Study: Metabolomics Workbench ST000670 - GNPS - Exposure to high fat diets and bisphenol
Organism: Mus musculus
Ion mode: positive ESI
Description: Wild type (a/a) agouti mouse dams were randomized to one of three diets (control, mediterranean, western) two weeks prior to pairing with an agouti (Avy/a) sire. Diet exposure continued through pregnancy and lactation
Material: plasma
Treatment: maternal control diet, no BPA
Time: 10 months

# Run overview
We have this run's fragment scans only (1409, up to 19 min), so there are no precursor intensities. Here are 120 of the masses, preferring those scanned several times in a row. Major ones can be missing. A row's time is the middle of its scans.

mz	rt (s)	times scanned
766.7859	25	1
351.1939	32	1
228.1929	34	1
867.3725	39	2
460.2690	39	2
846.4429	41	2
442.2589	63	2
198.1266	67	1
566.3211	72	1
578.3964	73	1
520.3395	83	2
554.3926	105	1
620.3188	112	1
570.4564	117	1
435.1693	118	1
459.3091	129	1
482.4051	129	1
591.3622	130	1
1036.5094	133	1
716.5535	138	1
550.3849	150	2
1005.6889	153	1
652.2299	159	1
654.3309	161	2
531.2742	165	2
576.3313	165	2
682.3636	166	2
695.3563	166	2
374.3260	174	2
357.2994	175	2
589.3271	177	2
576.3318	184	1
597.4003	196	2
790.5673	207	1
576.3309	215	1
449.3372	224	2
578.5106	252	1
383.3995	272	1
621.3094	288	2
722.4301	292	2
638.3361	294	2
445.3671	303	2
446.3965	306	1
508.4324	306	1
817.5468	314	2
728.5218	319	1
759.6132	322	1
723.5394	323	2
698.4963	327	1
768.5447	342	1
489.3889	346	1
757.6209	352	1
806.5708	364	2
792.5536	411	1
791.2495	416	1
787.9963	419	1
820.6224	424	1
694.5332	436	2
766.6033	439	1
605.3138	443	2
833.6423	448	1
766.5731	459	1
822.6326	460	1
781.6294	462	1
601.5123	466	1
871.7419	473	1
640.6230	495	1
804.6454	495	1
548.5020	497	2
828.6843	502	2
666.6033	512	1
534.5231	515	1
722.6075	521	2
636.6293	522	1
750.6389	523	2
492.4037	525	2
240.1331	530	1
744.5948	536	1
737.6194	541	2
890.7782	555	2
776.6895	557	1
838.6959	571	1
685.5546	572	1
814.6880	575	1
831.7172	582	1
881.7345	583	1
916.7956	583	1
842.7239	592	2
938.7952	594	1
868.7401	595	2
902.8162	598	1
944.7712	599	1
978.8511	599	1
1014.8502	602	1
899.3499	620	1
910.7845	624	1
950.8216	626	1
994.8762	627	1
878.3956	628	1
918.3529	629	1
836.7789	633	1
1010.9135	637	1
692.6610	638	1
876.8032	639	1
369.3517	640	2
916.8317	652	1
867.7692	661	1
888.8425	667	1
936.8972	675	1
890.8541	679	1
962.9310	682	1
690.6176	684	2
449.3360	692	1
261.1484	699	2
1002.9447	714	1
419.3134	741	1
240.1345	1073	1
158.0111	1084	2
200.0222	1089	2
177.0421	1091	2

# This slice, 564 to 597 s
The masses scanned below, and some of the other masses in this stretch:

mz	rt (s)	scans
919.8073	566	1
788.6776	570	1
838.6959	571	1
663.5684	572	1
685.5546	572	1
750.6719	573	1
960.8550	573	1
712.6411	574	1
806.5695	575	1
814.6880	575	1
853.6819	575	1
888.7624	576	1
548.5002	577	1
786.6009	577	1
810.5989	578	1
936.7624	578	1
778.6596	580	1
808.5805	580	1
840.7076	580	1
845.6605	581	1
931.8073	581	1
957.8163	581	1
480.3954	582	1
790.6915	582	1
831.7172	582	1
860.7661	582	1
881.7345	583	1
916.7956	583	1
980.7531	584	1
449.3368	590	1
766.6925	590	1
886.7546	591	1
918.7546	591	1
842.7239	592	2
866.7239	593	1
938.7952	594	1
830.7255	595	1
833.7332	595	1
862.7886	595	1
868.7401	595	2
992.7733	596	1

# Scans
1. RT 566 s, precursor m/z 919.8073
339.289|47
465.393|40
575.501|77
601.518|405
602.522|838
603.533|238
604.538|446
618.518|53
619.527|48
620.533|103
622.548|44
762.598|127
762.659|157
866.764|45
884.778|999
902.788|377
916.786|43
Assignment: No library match. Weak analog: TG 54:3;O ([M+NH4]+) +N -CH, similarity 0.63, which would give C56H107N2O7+. Formula: undetermined.

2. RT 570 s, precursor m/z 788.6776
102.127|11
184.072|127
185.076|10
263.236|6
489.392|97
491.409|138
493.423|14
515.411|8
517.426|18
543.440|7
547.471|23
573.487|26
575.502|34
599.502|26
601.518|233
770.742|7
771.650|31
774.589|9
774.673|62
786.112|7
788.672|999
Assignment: [M+NH4]+ of TG 46:4, C49H86O6 (rule-based lipid annotation).
Annotated peaks:
788.672 C49H90NO6+ precursor
771.650 C49H87O6+ (NH3 lost)
601.518 C39H69O4+ (C10H21NO2 lost)
599.502 C39H67O4+ (C10H23NO2 lost)
575.502 C37H67O4+
573.487 C37H65O4+
547.471 C35H63O4+
517.426 C33H57O4+
493.423 C31H57O4+
491.409 C31H55O4+
489.392 C31H53O4+
102.127 C6H16N+

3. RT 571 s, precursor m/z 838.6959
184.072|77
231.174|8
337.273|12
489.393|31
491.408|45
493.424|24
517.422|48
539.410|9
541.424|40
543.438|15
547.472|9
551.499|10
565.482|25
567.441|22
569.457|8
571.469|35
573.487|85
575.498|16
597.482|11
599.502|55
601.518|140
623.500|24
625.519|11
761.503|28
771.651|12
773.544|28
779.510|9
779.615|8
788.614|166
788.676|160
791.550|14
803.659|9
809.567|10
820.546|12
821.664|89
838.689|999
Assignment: Formula only (level 4): ion C53H92NO6+; adduct uncertain.
Annotated peaks:
838.689 C53H92NO6+ precursor
821.664 C53H89O6+ (NH3 lost)
803.659 C53H87O5+ (H2O + NH3 lost)
788.676 C49H90NO6+ (C4H2 lost)
779.615 C50H83O6+ (C3H9N lost)
771.651 C49H87O6+ (C4H5N lost)
625.519 C41H69O4+
623.500 C41H67O4+
601.518 C39H69O4+
599.502 C39H67O4+
597.482 C39H65O4+
573.487 C37H65O4+
571.469 C37H63O4+
569.457 C37H61O4+
567.441 C37H59O4+
565.482 C35H65O5+
551.499 C35H67O4+
547.472 C35H63O4+
543.438 C35H59O4+
541.424 C35H57O4+
539.410 C35H55O4+
517.422 C33H57O4+
493.424 C31H57O4+
491.408 C31H55O4+
489.393 C31H53O4+
337.273 C21H37O3+
231.174 C16H23O+

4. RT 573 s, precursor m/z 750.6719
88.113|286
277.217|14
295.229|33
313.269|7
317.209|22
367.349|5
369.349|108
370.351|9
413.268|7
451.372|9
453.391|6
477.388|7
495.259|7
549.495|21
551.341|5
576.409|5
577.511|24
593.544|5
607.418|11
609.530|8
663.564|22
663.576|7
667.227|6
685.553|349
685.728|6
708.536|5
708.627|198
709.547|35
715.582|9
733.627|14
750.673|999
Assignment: Ion formula probably C50H88NO3+.
Annotated peaks:
750.673 C50H88NO3+ precursor
708.627 C47H82NO3+ (C3H6 lost)
369.349 C27H45+
317.209 C20H29O3+
277.217 C18H29O2+

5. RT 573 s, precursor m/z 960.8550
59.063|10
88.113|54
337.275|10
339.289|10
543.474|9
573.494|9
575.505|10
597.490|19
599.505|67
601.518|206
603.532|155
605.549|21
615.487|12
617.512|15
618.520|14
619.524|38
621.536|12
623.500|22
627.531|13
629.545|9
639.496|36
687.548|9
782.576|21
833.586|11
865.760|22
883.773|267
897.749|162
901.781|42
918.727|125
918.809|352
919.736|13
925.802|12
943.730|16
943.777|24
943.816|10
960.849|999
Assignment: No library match. Formula: undetermined. Losses from the precursor: C3H6 to 918.809, C3H9N to 901.781. Fragments with one fitting formula: 88.113 C5H14N+.

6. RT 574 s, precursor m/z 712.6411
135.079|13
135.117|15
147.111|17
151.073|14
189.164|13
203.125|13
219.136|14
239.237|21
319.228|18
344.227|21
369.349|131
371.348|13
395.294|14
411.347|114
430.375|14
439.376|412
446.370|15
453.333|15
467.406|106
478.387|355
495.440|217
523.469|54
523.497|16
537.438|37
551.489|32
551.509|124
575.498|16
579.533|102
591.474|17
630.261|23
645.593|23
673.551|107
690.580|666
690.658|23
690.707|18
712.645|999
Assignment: Level 3: TG 40:0 | C43H82O6 | [M+NH4]+. Sum composition; the individual chains are not resolved.
Annotated peaks:
712.645 C43H86NO6+ precursor
579.533 C37H71O4+ (C6H15NO2 lost)
523.469 C33H63O4+ (C10H23NO2 lost)
495.440 C31H59O4+
467.406 C29H55O4+
439.376 C27H51O4+
411.347 C25H47O4+
369.349 C27H45+

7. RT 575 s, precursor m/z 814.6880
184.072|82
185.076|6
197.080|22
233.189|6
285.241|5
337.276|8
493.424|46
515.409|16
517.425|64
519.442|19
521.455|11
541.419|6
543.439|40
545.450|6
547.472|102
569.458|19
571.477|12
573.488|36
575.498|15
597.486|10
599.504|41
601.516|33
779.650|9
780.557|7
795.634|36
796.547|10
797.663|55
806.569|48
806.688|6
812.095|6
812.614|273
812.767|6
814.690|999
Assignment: Lipid: TG 48:5 (C51H88O6, [M+NH4]+).
Annotated peaks:
814.690 C51H92NO6+ precursor
797.663 C51H89O6+ (NH3 lost)
601.516 C39H69O4+
599.504 C39H67O4+
575.498 C37H67O4+
573.488 C37H65O4+
569.458 C37H61O4+
547.472 C35H63O4+
543.439 C35H59O4+
519.442 C33H59O4+
517.425 C33H57O4+
515.409 C33H55O4+
493.424 C31H57O4+
197.080 C10H13O4+

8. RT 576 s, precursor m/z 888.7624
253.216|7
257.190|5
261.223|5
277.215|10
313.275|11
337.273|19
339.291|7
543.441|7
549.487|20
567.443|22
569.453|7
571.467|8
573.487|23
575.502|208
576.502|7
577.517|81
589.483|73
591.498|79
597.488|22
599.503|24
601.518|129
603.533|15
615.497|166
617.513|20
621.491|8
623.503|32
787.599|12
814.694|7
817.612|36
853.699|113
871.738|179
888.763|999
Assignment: Ion C55H102NO7+, likely [M+NH4]+ of C55H98O7; structure open.
Annotated peaks:
888.763 C55H102NO7+ precursor
871.738 C55H99O7+ (NH3 lost)
617.513 C39H69O5+
615.497 C39H67O5+
603.533 C39H71O4+
601.518 C39H69O4+
599.503 C39H67O4+
591.498 C37H67O5+
589.483 C37H65O5+
577.517 C37H69O4+
575.502 C37H67O4+
573.487 C37H65O4+
549.487 C35H65O4+
337.273 C21H37O3+
277.215 C18H29O2+

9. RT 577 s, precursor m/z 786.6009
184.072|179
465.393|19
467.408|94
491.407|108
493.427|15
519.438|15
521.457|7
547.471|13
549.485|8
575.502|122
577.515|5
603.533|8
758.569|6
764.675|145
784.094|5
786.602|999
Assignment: phosphatidylcholine; PC 36:2; C44H84NO8P; [M+H]+.
Annotated peaks:
786.602 C44H85NO8P+ precursor
603.533 C39H71O4+ (C5H14NO4P lost)
575.502 C37H67O4+
549.485 C35H65O4+
547.471 C35H63O4+
519.438 C33H59O4+
493.427 C31H57O4+
491.407 C31H55O4+
467.408 C29H55O4+
465.393 C29H53O4+
184.072 C5H15NO4P+

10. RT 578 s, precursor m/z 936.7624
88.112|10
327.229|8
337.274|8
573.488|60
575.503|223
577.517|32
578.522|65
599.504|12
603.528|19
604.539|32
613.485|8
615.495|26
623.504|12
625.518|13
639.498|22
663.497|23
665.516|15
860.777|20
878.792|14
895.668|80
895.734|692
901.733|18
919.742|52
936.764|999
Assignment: Ion formula probably C57H103NNaO7+. Another ion of the same compound would help confirm this.

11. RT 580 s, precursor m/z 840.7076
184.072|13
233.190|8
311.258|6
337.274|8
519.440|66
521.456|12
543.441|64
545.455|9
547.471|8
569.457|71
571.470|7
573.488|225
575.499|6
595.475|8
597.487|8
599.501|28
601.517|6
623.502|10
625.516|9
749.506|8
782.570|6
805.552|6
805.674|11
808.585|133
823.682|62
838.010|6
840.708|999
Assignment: Lipid: TG 50:6 (C53H90O6, [M+NH4]+).
Annotated peaks:
840.708 C53H94NO6+ precursor
823.682 C53H91O6+ (NH3 lost)
625.516 C41H69O4+
623.502 C41H67O4+
599.501 C39H67O4+
573.488 C37H65O4+
569.457 C37H61O4+
543.441 C35H59O4+
521.456 C33H61O4+
519.440 C33H59O4+

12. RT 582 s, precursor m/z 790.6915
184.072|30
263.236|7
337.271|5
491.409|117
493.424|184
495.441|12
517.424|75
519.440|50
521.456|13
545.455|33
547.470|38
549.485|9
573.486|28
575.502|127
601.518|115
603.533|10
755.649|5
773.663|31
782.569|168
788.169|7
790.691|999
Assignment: Lipid: TG 46:3 (C49H88O6, [M+NH4]+).
Annotated peaks:
790.691 C49H92NO6+ precursor
773.663 C49H89O6+ (NH3 lost)
603.533 C39H71O4+ (C10H21NO2 lost)
601.518 C39H69O4+ (C10H23NO2 lost)
575.502 C37H67O4+
573.486 C37H65O4+
549.485 C35H65O4+
547.470 C35H63O4+
545.455 C35H61O4+
521.456 C33H61O4+
519.440 C33H59O4+
517.424 C33H57O4+
495.441 C31H59O4+
493.424 C31H57O4+
491.409 C31H55O4+

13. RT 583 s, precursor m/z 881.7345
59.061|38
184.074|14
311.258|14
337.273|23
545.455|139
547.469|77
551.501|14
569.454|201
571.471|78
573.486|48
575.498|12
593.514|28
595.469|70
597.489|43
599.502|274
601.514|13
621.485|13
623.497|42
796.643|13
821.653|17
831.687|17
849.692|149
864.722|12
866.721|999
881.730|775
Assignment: Ion formula C55H97N2O6+; adduct and structure open. Another ion of the same compound would help confirm this.

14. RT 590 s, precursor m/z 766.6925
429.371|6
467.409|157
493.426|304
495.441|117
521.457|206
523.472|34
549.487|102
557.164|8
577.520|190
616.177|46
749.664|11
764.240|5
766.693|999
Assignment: Lipid: TG 44:1 (C47H88O6, [M+NH4]+). Sum composition; the individual chains are not resolved.
Annotated peaks:
766.693 C47H92NO6+ precursor
577.520 C37H69O4+ (C10H23NO2 lost)
549.487 C35H65O4+
523.472 C33H63O4+
521.457 C33H61O4+
495.441 C31H59O4+
493.426 C31H57O4+
467.409 C29H55O4+

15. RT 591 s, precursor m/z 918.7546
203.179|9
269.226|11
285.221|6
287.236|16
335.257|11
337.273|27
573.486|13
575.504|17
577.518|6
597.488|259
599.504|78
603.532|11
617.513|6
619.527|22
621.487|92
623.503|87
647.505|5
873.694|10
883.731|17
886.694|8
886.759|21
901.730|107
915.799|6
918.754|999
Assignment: triacylglycerol; TG 56:9; C59H96O6; [M+NH4]+.
Annotated peaks:
918.754 C59H100NO6+ precursor
901.730 C59H97O6+ (NH3 lost)
623.503 C41H67O4+
621.487 C41H65O4+
619.527 C39H71O5+
603.532 C39H71O4+
599.504 C39H67O4+
597.488 C39H65O4+
575.504 C37H67O4+
573.486 C37H65O4+
337.273 C21H37O3+
335.257 C21H35O3+
287.236 C20H31O+
269.226 C20H29+

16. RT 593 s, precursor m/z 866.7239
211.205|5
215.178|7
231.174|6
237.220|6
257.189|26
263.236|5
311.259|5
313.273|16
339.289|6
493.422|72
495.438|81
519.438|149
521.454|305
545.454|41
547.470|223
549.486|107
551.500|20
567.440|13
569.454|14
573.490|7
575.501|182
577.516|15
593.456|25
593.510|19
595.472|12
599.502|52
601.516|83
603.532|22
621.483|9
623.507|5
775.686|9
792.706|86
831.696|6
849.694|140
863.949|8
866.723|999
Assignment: Ion formula probably C55H96NO6+.
Annotated peaks:
866.723 C55H96NO6+ precursor
849.694 C55H93O6+ (NH3 lost)
603.532 C39H71O4+
601.516 C39H69O4+
599.502 C39H67O4+
593.510 C37H69O5+
593.456 C39H61O4+
577.516 C37H69O4+
575.501 C37H67O4+
569.454 C37H61O4+
567.440 C37H59O4+
551.500 C35H67O4+
549.486 C35H65O4+
547.470 C35H63O4+
545.454 C35H61O4+
521.454 C33H61O4+
519.438 C33H59O4+
495.438 C31H59O4+
493.422 C31H57O4+
313.273 C19H37O3+
257.189 C18H25O+

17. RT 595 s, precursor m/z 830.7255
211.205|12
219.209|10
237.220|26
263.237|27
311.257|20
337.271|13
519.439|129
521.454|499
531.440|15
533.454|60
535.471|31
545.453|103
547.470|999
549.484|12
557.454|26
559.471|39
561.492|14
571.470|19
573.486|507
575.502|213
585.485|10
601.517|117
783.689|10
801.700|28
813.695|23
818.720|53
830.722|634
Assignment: triacylglycerol; TG 49:4; C52H92O6; [M+NH4]+.
Annotated peaks:
830.722 C52H96NO6+ precursor
601.517 C39H69O4+
575.502 C37H67O4+
573.486 C37H65O4+
547.470 C35H63O4+
545.453 C35H61O4+
533.454 C34H61O4+
521.454 C33H61O4+
519.439 C33H59O4+

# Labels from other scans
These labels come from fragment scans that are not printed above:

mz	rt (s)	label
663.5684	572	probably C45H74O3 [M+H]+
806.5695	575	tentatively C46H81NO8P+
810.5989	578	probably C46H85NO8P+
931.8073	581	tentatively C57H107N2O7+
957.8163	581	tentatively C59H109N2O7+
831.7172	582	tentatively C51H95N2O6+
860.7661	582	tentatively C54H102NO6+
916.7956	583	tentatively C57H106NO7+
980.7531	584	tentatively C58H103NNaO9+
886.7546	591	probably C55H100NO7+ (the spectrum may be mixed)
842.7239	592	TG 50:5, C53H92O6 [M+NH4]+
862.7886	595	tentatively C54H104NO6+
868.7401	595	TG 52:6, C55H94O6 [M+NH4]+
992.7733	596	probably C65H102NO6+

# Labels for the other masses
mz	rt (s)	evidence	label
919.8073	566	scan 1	unlabelled
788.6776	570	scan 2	TG 46:4, C49H86O6 [M+NH4]+
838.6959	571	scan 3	C53H92NO6+
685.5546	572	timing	probably [M+Na]+ of the molecule that gives 663.5684 (C45H74O3)
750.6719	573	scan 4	tentatively C50H88NO3+
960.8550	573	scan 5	unlabelled
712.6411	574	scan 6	TG 40:0, C43H82O6 [M+NH4]+
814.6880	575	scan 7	TG 48:5, C51H88O6 [M+NH4]+
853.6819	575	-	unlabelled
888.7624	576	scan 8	probably C55H98O7 [M+NH4]+
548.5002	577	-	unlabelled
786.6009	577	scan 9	PC 36:2, C44H84NO8P [M+H]+
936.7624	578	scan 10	tentatively C57H103NNaO7+
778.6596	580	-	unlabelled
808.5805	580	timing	probably [M+Na]+ of the molecule that gives 786.6009 (PC 36:2)
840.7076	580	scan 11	TG 50:6, C53H90O6 [M+NH4]+
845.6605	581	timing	probably [M+Na]+ of the molecule that gives 840.7076 (TG 50:6)
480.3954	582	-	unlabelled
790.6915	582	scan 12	TG 46:3, C49H88O6 [M+NH4]+
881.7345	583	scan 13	probably C55H97N2O6+
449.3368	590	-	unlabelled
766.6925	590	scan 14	TG 44:1, C47H88O6 [M+NH4]+
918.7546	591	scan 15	TG 56:9, C59H96O6 [M+NH4]+
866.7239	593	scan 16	tentatively C55H96NO6+
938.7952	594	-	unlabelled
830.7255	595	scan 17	TG 49:4, C52H92O6 [M+NH4]+
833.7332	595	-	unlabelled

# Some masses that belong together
- At 572 s, 2 masses probably come from one molecule, C45H74O3: 663.5684 [M+H]+ and 685.5546 [M+Na]+.
- At 577 s, 2 masses probably come from one molecule, PC 36:2 (C44H84NO8P): 786.6009 [M+H]+ and 808.5805 [M+Na]+.
- At 580 s, 2 masses probably come from one molecule, TG 50:6 (C53H90O6): 840.7076 [M+NH4]+ and 845.6605 [M+Na]+.